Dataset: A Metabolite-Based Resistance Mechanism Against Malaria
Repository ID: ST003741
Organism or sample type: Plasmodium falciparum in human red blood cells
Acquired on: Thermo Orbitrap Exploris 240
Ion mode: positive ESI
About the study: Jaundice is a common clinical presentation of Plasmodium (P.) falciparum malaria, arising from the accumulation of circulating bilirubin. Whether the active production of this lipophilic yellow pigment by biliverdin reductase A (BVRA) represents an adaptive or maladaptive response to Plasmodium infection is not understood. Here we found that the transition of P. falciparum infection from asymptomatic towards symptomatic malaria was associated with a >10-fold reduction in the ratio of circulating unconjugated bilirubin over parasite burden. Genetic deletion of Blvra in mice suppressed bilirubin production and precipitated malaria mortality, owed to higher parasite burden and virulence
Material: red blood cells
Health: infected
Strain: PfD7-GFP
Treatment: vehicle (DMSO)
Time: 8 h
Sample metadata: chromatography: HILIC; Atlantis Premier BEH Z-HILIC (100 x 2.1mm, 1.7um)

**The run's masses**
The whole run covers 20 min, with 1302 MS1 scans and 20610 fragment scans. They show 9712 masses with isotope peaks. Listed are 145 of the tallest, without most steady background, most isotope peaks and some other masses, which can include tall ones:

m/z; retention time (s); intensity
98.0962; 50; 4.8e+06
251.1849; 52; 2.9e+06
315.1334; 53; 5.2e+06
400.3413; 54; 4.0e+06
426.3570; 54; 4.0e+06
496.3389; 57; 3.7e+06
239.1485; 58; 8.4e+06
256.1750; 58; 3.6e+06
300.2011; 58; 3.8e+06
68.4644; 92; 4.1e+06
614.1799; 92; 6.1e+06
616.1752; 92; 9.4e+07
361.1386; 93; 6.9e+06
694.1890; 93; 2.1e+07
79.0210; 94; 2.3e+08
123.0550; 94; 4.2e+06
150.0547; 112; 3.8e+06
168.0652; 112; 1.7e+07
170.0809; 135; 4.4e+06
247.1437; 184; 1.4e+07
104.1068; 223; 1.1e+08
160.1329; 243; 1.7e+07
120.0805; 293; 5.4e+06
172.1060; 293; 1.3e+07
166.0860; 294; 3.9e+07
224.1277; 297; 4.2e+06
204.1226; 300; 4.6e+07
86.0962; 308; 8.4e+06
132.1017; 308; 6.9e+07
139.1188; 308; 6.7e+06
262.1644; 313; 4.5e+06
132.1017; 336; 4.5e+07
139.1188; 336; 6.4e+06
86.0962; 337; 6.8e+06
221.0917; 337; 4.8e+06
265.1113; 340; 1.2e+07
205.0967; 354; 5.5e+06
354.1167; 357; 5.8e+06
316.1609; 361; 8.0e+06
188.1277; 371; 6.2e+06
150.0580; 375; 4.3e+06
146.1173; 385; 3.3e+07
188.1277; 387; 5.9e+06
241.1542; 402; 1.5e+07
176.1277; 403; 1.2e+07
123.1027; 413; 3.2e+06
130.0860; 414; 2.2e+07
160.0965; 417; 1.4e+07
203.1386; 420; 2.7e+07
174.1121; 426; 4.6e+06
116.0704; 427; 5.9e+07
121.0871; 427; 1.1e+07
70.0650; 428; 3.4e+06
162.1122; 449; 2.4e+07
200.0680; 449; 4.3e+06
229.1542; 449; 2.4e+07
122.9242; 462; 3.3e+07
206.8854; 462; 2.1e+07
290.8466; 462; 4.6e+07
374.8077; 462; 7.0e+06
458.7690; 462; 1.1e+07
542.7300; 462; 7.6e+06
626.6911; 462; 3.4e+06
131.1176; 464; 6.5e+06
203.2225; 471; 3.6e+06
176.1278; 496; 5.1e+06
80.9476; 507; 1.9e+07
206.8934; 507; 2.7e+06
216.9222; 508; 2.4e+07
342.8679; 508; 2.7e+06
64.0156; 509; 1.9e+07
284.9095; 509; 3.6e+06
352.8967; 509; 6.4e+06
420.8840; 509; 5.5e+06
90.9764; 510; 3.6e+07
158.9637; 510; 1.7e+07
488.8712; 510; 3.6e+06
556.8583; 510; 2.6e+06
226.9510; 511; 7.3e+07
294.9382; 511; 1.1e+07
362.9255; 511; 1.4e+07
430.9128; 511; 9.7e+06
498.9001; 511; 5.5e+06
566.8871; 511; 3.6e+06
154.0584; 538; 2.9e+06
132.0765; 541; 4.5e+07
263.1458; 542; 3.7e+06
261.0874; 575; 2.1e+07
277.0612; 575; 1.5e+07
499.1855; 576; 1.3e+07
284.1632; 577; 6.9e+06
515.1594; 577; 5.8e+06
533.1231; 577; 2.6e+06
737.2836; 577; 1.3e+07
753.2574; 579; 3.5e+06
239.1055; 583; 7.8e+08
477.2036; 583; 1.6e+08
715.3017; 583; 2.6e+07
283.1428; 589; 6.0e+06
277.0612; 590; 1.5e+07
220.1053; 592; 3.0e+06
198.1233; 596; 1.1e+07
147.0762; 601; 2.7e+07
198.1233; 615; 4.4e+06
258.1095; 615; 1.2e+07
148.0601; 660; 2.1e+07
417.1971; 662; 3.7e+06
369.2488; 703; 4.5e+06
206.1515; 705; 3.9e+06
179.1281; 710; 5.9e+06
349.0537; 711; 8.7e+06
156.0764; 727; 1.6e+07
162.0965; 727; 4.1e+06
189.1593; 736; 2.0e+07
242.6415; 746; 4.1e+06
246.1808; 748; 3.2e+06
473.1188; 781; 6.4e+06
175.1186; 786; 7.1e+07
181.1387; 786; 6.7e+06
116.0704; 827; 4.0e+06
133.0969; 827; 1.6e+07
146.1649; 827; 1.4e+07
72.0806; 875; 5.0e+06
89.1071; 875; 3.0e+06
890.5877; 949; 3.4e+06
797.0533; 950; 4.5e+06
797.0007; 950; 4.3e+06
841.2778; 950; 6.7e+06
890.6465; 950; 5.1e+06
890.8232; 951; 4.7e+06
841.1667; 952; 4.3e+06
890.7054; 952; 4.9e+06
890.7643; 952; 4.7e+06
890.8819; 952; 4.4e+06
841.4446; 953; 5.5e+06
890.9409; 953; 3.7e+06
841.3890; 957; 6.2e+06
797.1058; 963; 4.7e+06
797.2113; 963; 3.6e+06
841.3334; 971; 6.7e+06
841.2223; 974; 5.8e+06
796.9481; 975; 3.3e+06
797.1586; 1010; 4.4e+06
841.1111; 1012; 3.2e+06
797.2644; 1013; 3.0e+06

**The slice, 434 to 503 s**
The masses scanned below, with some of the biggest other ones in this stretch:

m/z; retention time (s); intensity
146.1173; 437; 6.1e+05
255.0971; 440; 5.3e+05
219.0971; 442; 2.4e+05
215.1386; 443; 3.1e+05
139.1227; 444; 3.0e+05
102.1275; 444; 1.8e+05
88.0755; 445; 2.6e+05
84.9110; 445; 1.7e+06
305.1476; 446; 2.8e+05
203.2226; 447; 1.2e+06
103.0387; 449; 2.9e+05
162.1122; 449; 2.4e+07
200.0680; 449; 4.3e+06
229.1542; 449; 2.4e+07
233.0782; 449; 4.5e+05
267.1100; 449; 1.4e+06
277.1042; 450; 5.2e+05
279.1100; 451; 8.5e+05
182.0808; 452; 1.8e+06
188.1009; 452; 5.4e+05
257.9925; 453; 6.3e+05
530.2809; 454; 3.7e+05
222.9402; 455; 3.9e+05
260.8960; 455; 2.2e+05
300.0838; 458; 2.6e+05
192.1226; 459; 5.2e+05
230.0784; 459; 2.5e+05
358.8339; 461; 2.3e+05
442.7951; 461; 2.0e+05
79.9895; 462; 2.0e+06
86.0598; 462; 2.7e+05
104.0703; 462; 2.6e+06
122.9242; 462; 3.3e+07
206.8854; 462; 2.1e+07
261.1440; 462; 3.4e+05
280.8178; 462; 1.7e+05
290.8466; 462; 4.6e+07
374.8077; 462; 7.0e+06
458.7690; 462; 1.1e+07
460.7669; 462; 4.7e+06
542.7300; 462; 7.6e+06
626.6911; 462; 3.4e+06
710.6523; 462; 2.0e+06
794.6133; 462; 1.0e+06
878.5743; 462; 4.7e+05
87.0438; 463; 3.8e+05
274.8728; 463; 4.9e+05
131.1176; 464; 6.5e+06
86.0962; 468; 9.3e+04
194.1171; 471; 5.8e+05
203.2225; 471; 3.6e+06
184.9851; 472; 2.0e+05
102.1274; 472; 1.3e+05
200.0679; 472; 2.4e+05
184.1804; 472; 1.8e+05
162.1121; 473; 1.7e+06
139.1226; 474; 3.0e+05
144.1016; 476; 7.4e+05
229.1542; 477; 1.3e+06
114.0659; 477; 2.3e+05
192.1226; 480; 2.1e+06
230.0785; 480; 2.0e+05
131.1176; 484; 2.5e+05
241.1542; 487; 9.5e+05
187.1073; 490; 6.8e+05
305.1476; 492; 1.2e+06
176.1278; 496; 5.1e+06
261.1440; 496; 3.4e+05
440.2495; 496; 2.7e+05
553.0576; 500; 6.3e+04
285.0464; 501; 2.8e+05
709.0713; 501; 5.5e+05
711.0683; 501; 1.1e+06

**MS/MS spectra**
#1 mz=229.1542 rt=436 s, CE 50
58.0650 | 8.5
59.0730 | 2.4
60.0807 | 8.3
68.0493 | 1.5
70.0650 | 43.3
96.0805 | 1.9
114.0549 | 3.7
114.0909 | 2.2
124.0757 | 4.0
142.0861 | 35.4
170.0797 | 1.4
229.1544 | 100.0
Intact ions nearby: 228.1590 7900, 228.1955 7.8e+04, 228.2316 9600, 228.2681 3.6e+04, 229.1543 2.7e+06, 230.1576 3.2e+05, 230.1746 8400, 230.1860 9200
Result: [M]+ of C11H21N2O3; best candidate, uncertain: Tmap, CC(C(=O)N1CCCC1C(=O)[O-])[N+](C)(C)C. (p = 0.70). Class: Carboxylic acids and derivatives.
Peak formulas, by exact mass:
- m/z 58.0650 C3H8N+
- m/z 60.0807 C3H10N+
- m/z 70.0650 C4H8N+
- m/z 96.0805 C6H10N+
- m/z 114.0549 C5H8NO2+
- m/z 114.0909 C6H12NO+
- m/z 124.0757 C7H10NO+
- m/z 142.0861 C7H12NO2+ (C4H9NO lost)
- m/z 229.1544 C11H21N2O3+ precursor
Chance of each structure for C11H20N2O3 [M]+:
- Tmap, CC(C(=O)N1CCCC1C(=O)[O-])[N+](C)(C)C 0.70
- not listed 0.30

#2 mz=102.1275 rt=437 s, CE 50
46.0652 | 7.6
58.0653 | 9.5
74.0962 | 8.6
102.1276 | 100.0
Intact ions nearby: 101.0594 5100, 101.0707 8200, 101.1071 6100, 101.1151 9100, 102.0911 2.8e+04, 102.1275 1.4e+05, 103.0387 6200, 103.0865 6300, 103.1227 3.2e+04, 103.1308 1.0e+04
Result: [M+H]+ of C6H15N, probably Triethylamine, CCN(CC)CC. (p = 0.71).
Peak formulas, by exact mass:
- m/z 46.0652 C2H8N+ (C4H8 lost)
- m/z 58.0653 C3H8N+ (C3H8 lost)
- m/z 74.0962 C4H12N+ (C2H4 lost)
- m/z 102.1276 C6H16N+ precursor
Chance of each structure for C6H15N [M+H]+:
- Triethylamine, CCN(CC)CC 0.71
- not listed 0.29

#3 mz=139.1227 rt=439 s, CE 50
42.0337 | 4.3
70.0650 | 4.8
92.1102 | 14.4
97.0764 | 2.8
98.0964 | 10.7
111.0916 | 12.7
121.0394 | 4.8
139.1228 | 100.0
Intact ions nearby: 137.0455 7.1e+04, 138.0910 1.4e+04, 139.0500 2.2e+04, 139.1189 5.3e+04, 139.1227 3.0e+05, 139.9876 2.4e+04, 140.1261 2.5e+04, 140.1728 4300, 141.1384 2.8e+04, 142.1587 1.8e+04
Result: Composition C8H15N2+; not identified further. (p = 0.99).
Peak formulas, by exact mass:
- m/z 42.0337 C2H4N+ (C6H11N lost)
- m/z 70.0650 C4H8N+ (C4H7N lost)
- m/z 97.0764 C5H9N2+ (C3H6 lost)
- m/z 98.0964 C6H12N+ (C2H3N lost)
- m/z 111.0916 C6H11N2+ (C2H4 lost)
- m/z 139.1228 C8H15N2+ precursor

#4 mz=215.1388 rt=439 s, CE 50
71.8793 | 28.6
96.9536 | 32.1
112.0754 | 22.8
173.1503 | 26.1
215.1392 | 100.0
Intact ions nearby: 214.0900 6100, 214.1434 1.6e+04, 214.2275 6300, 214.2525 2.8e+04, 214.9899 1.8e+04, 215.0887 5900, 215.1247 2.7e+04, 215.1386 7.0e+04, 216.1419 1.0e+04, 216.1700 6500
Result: Composition C10H19N2O3+; not identified further. A better scan would help confirm this.

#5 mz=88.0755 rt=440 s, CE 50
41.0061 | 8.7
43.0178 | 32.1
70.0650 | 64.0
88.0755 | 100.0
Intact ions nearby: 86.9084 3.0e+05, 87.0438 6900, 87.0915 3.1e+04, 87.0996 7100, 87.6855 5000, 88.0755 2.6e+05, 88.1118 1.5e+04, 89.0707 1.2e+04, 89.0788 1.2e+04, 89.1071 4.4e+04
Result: Likely formula C4H9NO ([M+H]+, ion C4H10NO+). (p = 0.77).
Peak formulas, by exact mass:
- m/z 43.0178 C2H3O+ (C2H7N lost)
- m/z 70.0650 C4H8N+ (H2O lost)
- m/z 88.0755 C4H10NO+ precursor
Chance of each structure for C4H9NO [M+H]+:
- 3-aminobut-3-en-2-ol, C=C(N)C(C)O 0.14
- 2-(1-Aziridinyl)ethanol, OCCN1CC1 0.05
- (1-methylaziridin-2-yl)methanol, CN1CC1CO 0.03
- not listed 0.78

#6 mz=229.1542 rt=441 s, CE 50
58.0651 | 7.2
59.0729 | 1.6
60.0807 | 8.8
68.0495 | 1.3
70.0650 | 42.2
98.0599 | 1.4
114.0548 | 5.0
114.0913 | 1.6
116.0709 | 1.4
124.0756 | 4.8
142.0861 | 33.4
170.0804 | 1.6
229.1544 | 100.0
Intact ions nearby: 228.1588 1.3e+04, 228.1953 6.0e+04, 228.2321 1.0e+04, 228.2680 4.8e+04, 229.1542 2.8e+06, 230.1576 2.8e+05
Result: [M]+ of C11H21N2O3; best candidate, uncertain: Tmap, CC(C(=O)N1CCCC1C(=O)[O-])[N+](C)(C)C. (p = 0.70). Class: Carboxylic acids and derivatives.
Peak formulas, by exact mass:
- m/z 58.0651 C3H8N+
- m/z 60.0807 C3H10N+
- m/z 70.0650 C4H8N+
- m/z 114.0548 C5H8NO2+
- m/z 124.0756 C7H10NO+
- m/z 142.0861 C7H12NO2+ (C4H9NO lost)
- m/z 229.1544 C11H21N2O3+ precursor
Chance of each structure for C11H20N2O3 [M]+:
- Tmap, CC(C(=O)N1CCCC1C(=O)[O-])[N+](C)(C)C 0.70
- not listed 0.30

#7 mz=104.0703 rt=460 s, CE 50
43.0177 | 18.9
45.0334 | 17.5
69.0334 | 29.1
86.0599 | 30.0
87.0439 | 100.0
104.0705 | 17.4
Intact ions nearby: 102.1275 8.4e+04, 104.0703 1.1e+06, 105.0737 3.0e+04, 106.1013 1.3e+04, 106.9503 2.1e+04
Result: [M+H]+ of gamma-Aminobutyric acid (C4H9NO2); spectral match. C(CCN)C(=O)O. Belongs to Carboxylic acids and derivatives.
Peak formulas, by exact mass:
- m/z 43.0177 C2H3O+ (C2H7NO lost)
- m/z 45.0334 C2H5O+ (C2H5NO lost)
- m/z 69.0334 C4H5O+ (H2O + NH3 lost)
- m/z 86.0599 C4H8NO+ (H2O lost)
- m/z 87.0439 C4H7O2+ (NH3 lost)
- m/z 104.0705 C4H10NO2+ precursor

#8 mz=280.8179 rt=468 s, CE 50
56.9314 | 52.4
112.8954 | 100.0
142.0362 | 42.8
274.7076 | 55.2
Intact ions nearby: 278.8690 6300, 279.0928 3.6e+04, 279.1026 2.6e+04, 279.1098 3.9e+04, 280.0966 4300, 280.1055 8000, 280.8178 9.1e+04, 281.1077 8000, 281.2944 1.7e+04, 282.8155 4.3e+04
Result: Likely inorganic or metal-containing ion. (p = 0.65)

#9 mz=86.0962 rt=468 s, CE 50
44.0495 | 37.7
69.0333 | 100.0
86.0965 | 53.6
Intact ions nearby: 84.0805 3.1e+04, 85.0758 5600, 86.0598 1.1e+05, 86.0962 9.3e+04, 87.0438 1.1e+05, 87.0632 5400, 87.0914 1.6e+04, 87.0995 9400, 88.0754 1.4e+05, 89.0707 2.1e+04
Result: Composition C5H12N+; not identified further. A better scan would help confirm this. The spectrum may be mixed.

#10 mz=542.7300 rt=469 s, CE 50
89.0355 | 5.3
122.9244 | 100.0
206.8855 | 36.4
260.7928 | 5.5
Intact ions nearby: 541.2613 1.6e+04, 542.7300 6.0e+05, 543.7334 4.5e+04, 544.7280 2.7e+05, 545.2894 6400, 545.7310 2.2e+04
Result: Likely inorganic or metal-containing ion. (p = 0.65)

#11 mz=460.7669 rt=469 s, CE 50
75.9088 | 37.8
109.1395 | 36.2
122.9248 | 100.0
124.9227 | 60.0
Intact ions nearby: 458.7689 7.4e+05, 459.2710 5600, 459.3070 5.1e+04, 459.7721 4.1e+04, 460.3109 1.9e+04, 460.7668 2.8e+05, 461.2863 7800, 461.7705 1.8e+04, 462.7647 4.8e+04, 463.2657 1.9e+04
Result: Likely inorganic or metal-containing ion. (p = 0.65)

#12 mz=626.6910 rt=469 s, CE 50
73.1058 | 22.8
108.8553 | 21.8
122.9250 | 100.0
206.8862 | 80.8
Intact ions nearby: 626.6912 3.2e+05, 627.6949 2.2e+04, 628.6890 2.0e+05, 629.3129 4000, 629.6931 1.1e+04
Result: Likely inorganic or metal-containing ion. (p = 0.65)

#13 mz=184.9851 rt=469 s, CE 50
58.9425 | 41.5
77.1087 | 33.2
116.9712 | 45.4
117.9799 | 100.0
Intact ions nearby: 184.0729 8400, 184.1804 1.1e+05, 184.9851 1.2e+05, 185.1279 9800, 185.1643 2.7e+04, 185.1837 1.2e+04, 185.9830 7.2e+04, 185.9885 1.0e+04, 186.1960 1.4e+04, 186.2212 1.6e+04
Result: Likely inorganic or metal-containing ion. (p = 0.65)

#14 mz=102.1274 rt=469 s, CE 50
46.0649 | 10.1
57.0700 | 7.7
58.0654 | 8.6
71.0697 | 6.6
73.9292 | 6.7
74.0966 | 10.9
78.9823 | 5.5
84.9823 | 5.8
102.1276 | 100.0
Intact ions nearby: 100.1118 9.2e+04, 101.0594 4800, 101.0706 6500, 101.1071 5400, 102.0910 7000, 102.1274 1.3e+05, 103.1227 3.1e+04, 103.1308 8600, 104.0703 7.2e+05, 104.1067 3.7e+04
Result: [M+H]+ of C6H15N; best candidate, uncertain: Triethylamine, CCN(CC)CC. (p = 0.53).
Peak formulas, by exact mass:
- m/z 46.0649 C2H8N+ (C4H8 lost)
- m/z 57.0700 C4H9+ (C2H7N lost)
- m/z 58.0654 C3H8N+ (C3H8 lost)
- m/z 74.0966 C4H12N+ (C2H4 lost)
- m/z 102.1276 C6H16N+ precursor
Chance of each structure for C6H15N [M+H]+:
- Triethylamine, CCN(CC)CC 0.53
- 1,3-Dimethylbutylamine, CC(C)CC(C)N 0.06
- N,N-dimethylbutylamine, CCCCN(C)C 0.05
- not listed 0.36

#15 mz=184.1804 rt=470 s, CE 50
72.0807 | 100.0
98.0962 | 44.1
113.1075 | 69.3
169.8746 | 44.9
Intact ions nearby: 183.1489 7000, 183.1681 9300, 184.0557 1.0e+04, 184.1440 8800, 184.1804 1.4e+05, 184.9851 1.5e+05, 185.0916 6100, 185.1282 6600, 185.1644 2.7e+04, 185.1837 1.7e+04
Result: Likely formula C10H21N3 ([M+H]+, ion C10H22N3+). (p = 0.74).
Peak formulas, by exact mass:
- m/z 72.0807 C4H10N+
- m/z 98.0962 C6H12N+ (C4H10N2 lost)
- m/z 113.1075 C6H13N2+ (C4H9N lost)

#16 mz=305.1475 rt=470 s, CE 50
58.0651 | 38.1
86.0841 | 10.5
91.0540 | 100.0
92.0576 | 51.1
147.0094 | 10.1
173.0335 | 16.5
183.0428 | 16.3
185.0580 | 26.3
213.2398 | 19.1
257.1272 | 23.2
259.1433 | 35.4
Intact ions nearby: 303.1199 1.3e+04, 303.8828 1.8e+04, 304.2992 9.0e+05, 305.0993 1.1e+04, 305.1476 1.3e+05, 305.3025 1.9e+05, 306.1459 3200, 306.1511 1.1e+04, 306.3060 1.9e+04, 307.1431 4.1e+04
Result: Precursor loses CH2O2 to 259.1433. Low-mass fragments fit 91.0540 C7H7+, 58.0651 C3H8N+. Often a marker: 91.0540 (benzyl or tropylium); isomers are possible. The spectrum may be mixed.

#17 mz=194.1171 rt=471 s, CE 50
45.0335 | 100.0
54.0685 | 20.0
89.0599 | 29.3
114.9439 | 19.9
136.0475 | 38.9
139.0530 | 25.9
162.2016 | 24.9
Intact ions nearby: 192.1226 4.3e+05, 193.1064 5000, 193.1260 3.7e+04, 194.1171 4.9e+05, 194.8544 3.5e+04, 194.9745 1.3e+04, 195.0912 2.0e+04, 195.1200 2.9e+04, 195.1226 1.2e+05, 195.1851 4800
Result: Composition C11H16NO2+; not identified further. A better scan would help confirm this. Some main peaks are unassigned, so the spectrum may be mixed.

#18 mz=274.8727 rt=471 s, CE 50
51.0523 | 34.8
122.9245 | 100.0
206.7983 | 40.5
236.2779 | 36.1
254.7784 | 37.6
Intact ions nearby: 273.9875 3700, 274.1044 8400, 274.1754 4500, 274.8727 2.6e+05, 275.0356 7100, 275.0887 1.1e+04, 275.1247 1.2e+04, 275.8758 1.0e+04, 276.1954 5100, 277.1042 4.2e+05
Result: Likely inorganic or metal-containing ion. (p = 0.65)

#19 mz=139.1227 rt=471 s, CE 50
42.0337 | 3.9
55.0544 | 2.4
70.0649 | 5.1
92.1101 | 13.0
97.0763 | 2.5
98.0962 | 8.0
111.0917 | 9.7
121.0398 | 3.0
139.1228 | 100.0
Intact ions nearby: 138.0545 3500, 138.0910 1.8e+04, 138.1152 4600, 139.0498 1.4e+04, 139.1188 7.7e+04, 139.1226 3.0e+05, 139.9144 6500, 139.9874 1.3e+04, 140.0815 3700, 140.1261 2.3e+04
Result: Composition C8H15N2+; not identified further. (p = 1.00).
Peak formulas, by exact mass:
- m/z 42.0337 C2H4N+ (C6H11N lost)
- m/z 55.0544 C4H7+ (C4H8N2 lost)
- m/z 70.0649 C4H8N+ (C4H7N lost)
- m/z 97.0763 C5H9N2+ (C3H6 lost)
- m/z 98.0962 C6H12N+ (C2H3N lost)
- m/z 111.0917 C6H11N2+ (C2H4 lost)
- m/z 139.1228 C8H15N2+ precursor

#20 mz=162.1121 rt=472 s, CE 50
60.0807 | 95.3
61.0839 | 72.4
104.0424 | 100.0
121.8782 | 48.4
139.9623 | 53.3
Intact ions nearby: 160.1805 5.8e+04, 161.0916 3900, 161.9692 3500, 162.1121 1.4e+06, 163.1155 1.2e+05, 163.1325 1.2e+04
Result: Composition C7H16NO3+; not identified further. Some main peaks are unassigned, so the spectrum may be mixed.

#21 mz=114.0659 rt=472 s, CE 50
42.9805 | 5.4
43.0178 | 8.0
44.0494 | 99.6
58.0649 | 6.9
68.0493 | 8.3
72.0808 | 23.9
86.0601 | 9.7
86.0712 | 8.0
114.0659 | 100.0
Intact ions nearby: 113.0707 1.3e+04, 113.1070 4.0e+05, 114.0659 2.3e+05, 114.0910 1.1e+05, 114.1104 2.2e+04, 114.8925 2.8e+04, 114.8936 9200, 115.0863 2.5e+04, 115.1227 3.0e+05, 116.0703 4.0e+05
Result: [M+H]+ of C4H7N3O, probably Creatinine, CN1CC(=O)NC1=N. (p = 0.87). Class: Carboxylic acids and derivatives.
Peak formulas, by exact mass:
- m/z 43.0178 C2H3O+ (C2H5N3 lost)
- m/z 44.0494 C2H6N+ (C2H2N2O lost)
- m/z 58.0649 C3H8N+ (CN2O lost)
- m/z 86.0712 C3H8N3+ (CO lost)
- m/z 114.0659 C4H8N3O+ precursor
Chance of each structure for C4H7N3O [M+H]+:
- Creatinine, CN1CC(=O)NC1=N 0.87
- not listed 0.13

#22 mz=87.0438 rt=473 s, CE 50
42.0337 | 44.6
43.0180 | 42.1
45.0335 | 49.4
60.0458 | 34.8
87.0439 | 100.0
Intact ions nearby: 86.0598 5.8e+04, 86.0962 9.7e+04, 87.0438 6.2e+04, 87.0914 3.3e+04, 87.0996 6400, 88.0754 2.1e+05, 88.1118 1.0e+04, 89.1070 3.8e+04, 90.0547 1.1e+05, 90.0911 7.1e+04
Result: This mass peaks at the same time as that of scan 7, and the two masses fit one molecule, C4H9NO2, as [M+H]+ there and [M+H-NH3]+ here. So this ion is probably C4H7O2+.
Peak formulas, by exact mass:
- m/z 43.0180 C2H3O+ (C2H4O lost)
- m/z 45.0335 C2H5O+ (C2H2O lost)
- m/z 87.0439 C4H7O2+ precursor

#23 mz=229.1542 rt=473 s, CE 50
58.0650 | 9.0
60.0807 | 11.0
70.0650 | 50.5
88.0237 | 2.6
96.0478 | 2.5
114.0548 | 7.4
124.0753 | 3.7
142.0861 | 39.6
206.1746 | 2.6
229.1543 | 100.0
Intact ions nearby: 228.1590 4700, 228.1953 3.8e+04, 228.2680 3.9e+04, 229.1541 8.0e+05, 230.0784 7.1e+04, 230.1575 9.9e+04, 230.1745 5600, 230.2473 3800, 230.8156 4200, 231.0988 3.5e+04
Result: [M]+ of C11H21N2O3; best candidate, uncertain: Tmap, CC(C(=O)N1CCCC1C(=O)[O-])[N+](C)(C)C. (p = 0.70). Class: Carboxylic acids and derivatives.
Peak formulas, by exact mass:
- m/z 58.0650 C3H8N+
- m/z 60.0807 C3H10N+
- m/z 70.0650 C4H8N+
- m/z 114.0548 C5H8NO2+
- m/z 124.0753 C7H10NO+
- m/z 142.0861 C7H12NO2+ (C4H9NO lost)
- m/z 229.1543 C11H21N2O3+ precursor
Chance of each structure for C11H20N2O3 [M]+:
- Tmap, CC(C(=O)N1CCCC1C(=O)[O-])[N+](C)(C)C 0.70
- not listed 0.30

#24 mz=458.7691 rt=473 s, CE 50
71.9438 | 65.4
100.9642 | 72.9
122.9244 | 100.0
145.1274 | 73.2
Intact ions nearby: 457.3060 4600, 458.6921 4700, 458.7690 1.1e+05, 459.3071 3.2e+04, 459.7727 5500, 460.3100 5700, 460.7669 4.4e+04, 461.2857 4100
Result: Likely inorganic or metal-containing ion. (p = 0.65)

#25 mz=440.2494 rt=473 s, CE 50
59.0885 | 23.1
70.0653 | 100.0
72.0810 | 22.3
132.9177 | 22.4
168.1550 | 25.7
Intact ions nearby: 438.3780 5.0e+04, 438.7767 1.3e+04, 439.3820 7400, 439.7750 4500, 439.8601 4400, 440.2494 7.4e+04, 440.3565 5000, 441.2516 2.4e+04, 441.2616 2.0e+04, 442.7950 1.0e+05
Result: Likely formula C20H33N5O6 ([M+H]+, ion C20H34N5O6+). A better scan would help confirm this. (p = 0.92).
Peak formulas, by exact mass:
- m/z 70.0653 C4H8N+
- m/z 72.0810 C4H10N+
Chance of each structure for C20H33N5O6 [M+H]+:
- CC(C)C(N)C(=O)N1CCCC1C(=O)N1CCCC1C(=O)NC(CCC(N)=O)C(=O)O (in silico) 0.07
- CC(C)C(NC(=O)C1CCCN1C(=O)C1CCCN1)C(=O)NC(CCC(N)=O)C(=O)O (in silico) 0.05
- not listed 0.88

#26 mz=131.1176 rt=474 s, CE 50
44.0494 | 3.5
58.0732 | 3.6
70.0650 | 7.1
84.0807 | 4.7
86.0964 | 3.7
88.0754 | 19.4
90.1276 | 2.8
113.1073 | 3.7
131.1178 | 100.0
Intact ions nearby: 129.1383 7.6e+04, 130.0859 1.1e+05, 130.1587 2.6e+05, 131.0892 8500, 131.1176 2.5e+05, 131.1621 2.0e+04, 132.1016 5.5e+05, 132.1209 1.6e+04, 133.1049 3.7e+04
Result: [M+H]+ of C6H14N2O; best candidate, uncertain: 1-Piperazineethanol, OCCN1CCNCC1. (p = 0.61).
Peak formulas, by exact mass:
- m/z 44.0494 C2H6N+ (C4H9NO lost)
- m/z 70.0650 C4H8N+ (C2H7NO lost)
- m/z 84.0807 C5H10N+ (CH5NO lost)
- m/z 86.0964 C5H12N+ (CH3NO lost)
- m/z 88.0754 C4H10NO+ (C2H5N lost)
- m/z 113.1073 C6H13N2+ (H2O lost)
- m/z 131.1178 C6H15N2O+ precursor
Chance of each structure for C6H14N2O [M+H]+:
- 1-Piperazineethanol, OCCN1CCNCC1 0.61
- 2-[2-(ethylideneamino)ethylamino]ethanol, CC=NCCNCCO 0.04
- not listed 0.35

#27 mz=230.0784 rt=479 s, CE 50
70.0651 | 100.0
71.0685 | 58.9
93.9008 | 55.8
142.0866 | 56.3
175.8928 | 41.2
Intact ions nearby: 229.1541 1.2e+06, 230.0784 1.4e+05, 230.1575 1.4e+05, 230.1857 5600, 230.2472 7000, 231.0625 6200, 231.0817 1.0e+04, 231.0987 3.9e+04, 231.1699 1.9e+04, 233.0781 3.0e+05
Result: Composition C8H17KNO4+; not identified further. Another ion of the same compound would help confirm this. (p = 0.98).
Peak formulas, by exact mass:
- m/z 70.0651 C4H8N+
- m/z 142.0866 C7H12NO2+

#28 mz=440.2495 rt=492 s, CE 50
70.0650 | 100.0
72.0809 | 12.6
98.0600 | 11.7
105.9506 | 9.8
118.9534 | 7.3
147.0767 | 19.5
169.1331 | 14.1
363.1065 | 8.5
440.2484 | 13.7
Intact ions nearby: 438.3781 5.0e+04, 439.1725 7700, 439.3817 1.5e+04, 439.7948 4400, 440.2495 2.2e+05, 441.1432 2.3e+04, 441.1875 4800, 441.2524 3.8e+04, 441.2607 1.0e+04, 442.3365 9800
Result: Likely formula C20H33N5O6 ([M+H]+, ion C20H34N5O6+). (p = 0.97). Class: Polypeptides.
Peak formulas, by exact mass:
- m/z 70.0650 C4H8N+
- m/z 72.0809 C4H10N+
- m/z 98.0600 C5H8NO+
- m/z 147.0767 C5H11N2O3+
- m/z 169.1331 C9H17N2O+
- m/z 440.2484 C20H34N5O6+ precursor
Chance of each structure for C20H33N5O6 [M+H]+:
- CC(C)C(N)C(=O)N1CCCC1C(=O)N1CCCC1C(=O)NC(CCC(N)=O)C(=O)O (in silico) 0.08
- CC(C)C(NC(=O)C1CCCN1C(=O)C1CCCN1)C(=O)NC(CCC(N)=O)C(=O)O (in silico) 0.06
- not listed 0.86

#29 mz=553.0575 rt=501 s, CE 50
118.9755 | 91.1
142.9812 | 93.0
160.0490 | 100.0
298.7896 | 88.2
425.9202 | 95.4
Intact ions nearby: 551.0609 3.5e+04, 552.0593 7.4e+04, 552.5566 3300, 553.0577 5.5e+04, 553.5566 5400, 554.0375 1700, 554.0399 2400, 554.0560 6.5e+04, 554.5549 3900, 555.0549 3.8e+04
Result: Likely inorganic or metal-containing ion. (p = 0.65)

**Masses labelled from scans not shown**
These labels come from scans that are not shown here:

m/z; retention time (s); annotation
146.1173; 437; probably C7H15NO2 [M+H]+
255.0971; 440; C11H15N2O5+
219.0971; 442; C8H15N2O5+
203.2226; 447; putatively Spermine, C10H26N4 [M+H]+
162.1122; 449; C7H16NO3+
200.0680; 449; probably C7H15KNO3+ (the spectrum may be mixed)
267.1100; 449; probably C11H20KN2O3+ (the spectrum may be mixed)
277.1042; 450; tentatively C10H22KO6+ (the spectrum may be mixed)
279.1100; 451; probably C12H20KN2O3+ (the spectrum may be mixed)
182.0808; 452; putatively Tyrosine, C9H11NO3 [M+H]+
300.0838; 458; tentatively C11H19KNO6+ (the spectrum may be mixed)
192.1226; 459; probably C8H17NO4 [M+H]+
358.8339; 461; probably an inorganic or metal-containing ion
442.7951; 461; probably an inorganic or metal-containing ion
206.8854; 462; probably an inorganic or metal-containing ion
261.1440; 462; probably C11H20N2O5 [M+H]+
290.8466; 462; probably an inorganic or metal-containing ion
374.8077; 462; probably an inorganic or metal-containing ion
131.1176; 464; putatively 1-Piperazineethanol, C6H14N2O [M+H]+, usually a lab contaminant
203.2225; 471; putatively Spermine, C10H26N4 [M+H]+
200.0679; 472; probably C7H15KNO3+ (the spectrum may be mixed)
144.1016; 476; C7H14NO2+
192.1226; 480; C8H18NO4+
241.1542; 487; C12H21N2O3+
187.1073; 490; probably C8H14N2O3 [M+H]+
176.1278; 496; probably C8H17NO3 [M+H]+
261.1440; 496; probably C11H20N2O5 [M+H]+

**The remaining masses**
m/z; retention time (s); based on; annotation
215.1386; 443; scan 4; probably C10H19N2O3+
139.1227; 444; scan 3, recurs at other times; C8H15N2+ (perhaps background, or a peak's tail)
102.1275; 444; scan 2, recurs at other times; likely Triethylamine, C6H15N [M+H]+, usually a lab contaminant (perhaps background, or a peak's tail)
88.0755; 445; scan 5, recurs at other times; probably C4H9NO [M+H]+ (perhaps background, or a peak's tail)
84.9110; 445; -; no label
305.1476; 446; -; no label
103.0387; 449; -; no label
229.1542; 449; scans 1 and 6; tentatively Tmap, C11H21N2O3 [M]+
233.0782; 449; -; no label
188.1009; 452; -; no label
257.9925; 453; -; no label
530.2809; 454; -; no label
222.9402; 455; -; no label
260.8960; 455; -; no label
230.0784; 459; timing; probably [M+K]+ of the molecule that gives 192.1226 (C8H17NO4)
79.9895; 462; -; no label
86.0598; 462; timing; probably [M+H-H2O]+ of the molecule that gives 104.0703 (putatively gamma-Aminobutyric acid)
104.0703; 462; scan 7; putatively gamma-Aminobutyric acid, C4H9NO2 [M+H]+
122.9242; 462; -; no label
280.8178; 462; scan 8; probably an inorganic or metal-containing ion
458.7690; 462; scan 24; probably an inorganic or metal-containing ion
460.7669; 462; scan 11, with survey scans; probably an isotope peak of 458.7690
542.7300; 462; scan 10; probably an inorganic or metal-containing ion
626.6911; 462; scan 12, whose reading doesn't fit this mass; no label
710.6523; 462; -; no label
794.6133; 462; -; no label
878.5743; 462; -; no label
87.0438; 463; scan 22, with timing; probably [M+H-NH3]+ of the molecule that gives 104.0703 (putatively gamma-Aminobutyric acid)
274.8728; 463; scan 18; probably an inorganic or metal-containing ion
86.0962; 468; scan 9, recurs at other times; probably C5H12N+ (the spectrum may be mixed) (perhaps background, or a peak's tail)
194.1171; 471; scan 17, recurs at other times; probably C11H16NO2+ (the spectrum may be mixed) (perhaps background, or a peak's tail)
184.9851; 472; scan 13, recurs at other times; probably an inorganic or metal-containing ion (perhaps background, or a peak's tail)
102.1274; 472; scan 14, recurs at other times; tentatively Triethylamine, C6H15N [M+H]+, usually a lab contaminant (perhaps background, or a peak's tail)
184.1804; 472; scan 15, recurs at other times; probably C10H21N3 [M+H]+ (perhaps background, or a peak's tail)
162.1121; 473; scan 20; probably C7H16NO3+ (the spectrum may be mixed)
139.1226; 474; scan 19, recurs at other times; C8H15N2+ (perhaps background, or a peak's tail)
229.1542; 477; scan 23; tentatively Tmap, C11H21N2O3 [M]+
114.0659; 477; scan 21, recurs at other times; likely Creatinine, C4H7N3O [M+H]+ (perhaps background, or a peak's tail)
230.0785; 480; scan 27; probably C8H17KNO4+
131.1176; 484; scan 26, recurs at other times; tentatively 1-Piperazineethanol, C6H14N2O [M+H]+, usually a lab contaminant (perhaps background, or a peak's tail)
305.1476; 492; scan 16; no label
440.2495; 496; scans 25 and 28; probably C20H33N5O6 [M+H]+
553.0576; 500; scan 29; probably an inorganic or metal-containing ion
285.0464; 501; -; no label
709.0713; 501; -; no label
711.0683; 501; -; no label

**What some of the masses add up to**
- At 459 s, 2 masses probably come from one molecule, C8H17NO4: 192.1226 [M+H]+ and 230.0784 [M+K]+.
- At 462 s, 3 masses probably come from one molecule, putatively gamma-Aminobutyric acid (C4H9NO2): 104.0703 [M+H]+, 86.0598 [M+H-H2O]+ and 87.0438 [M+H-NH3]+.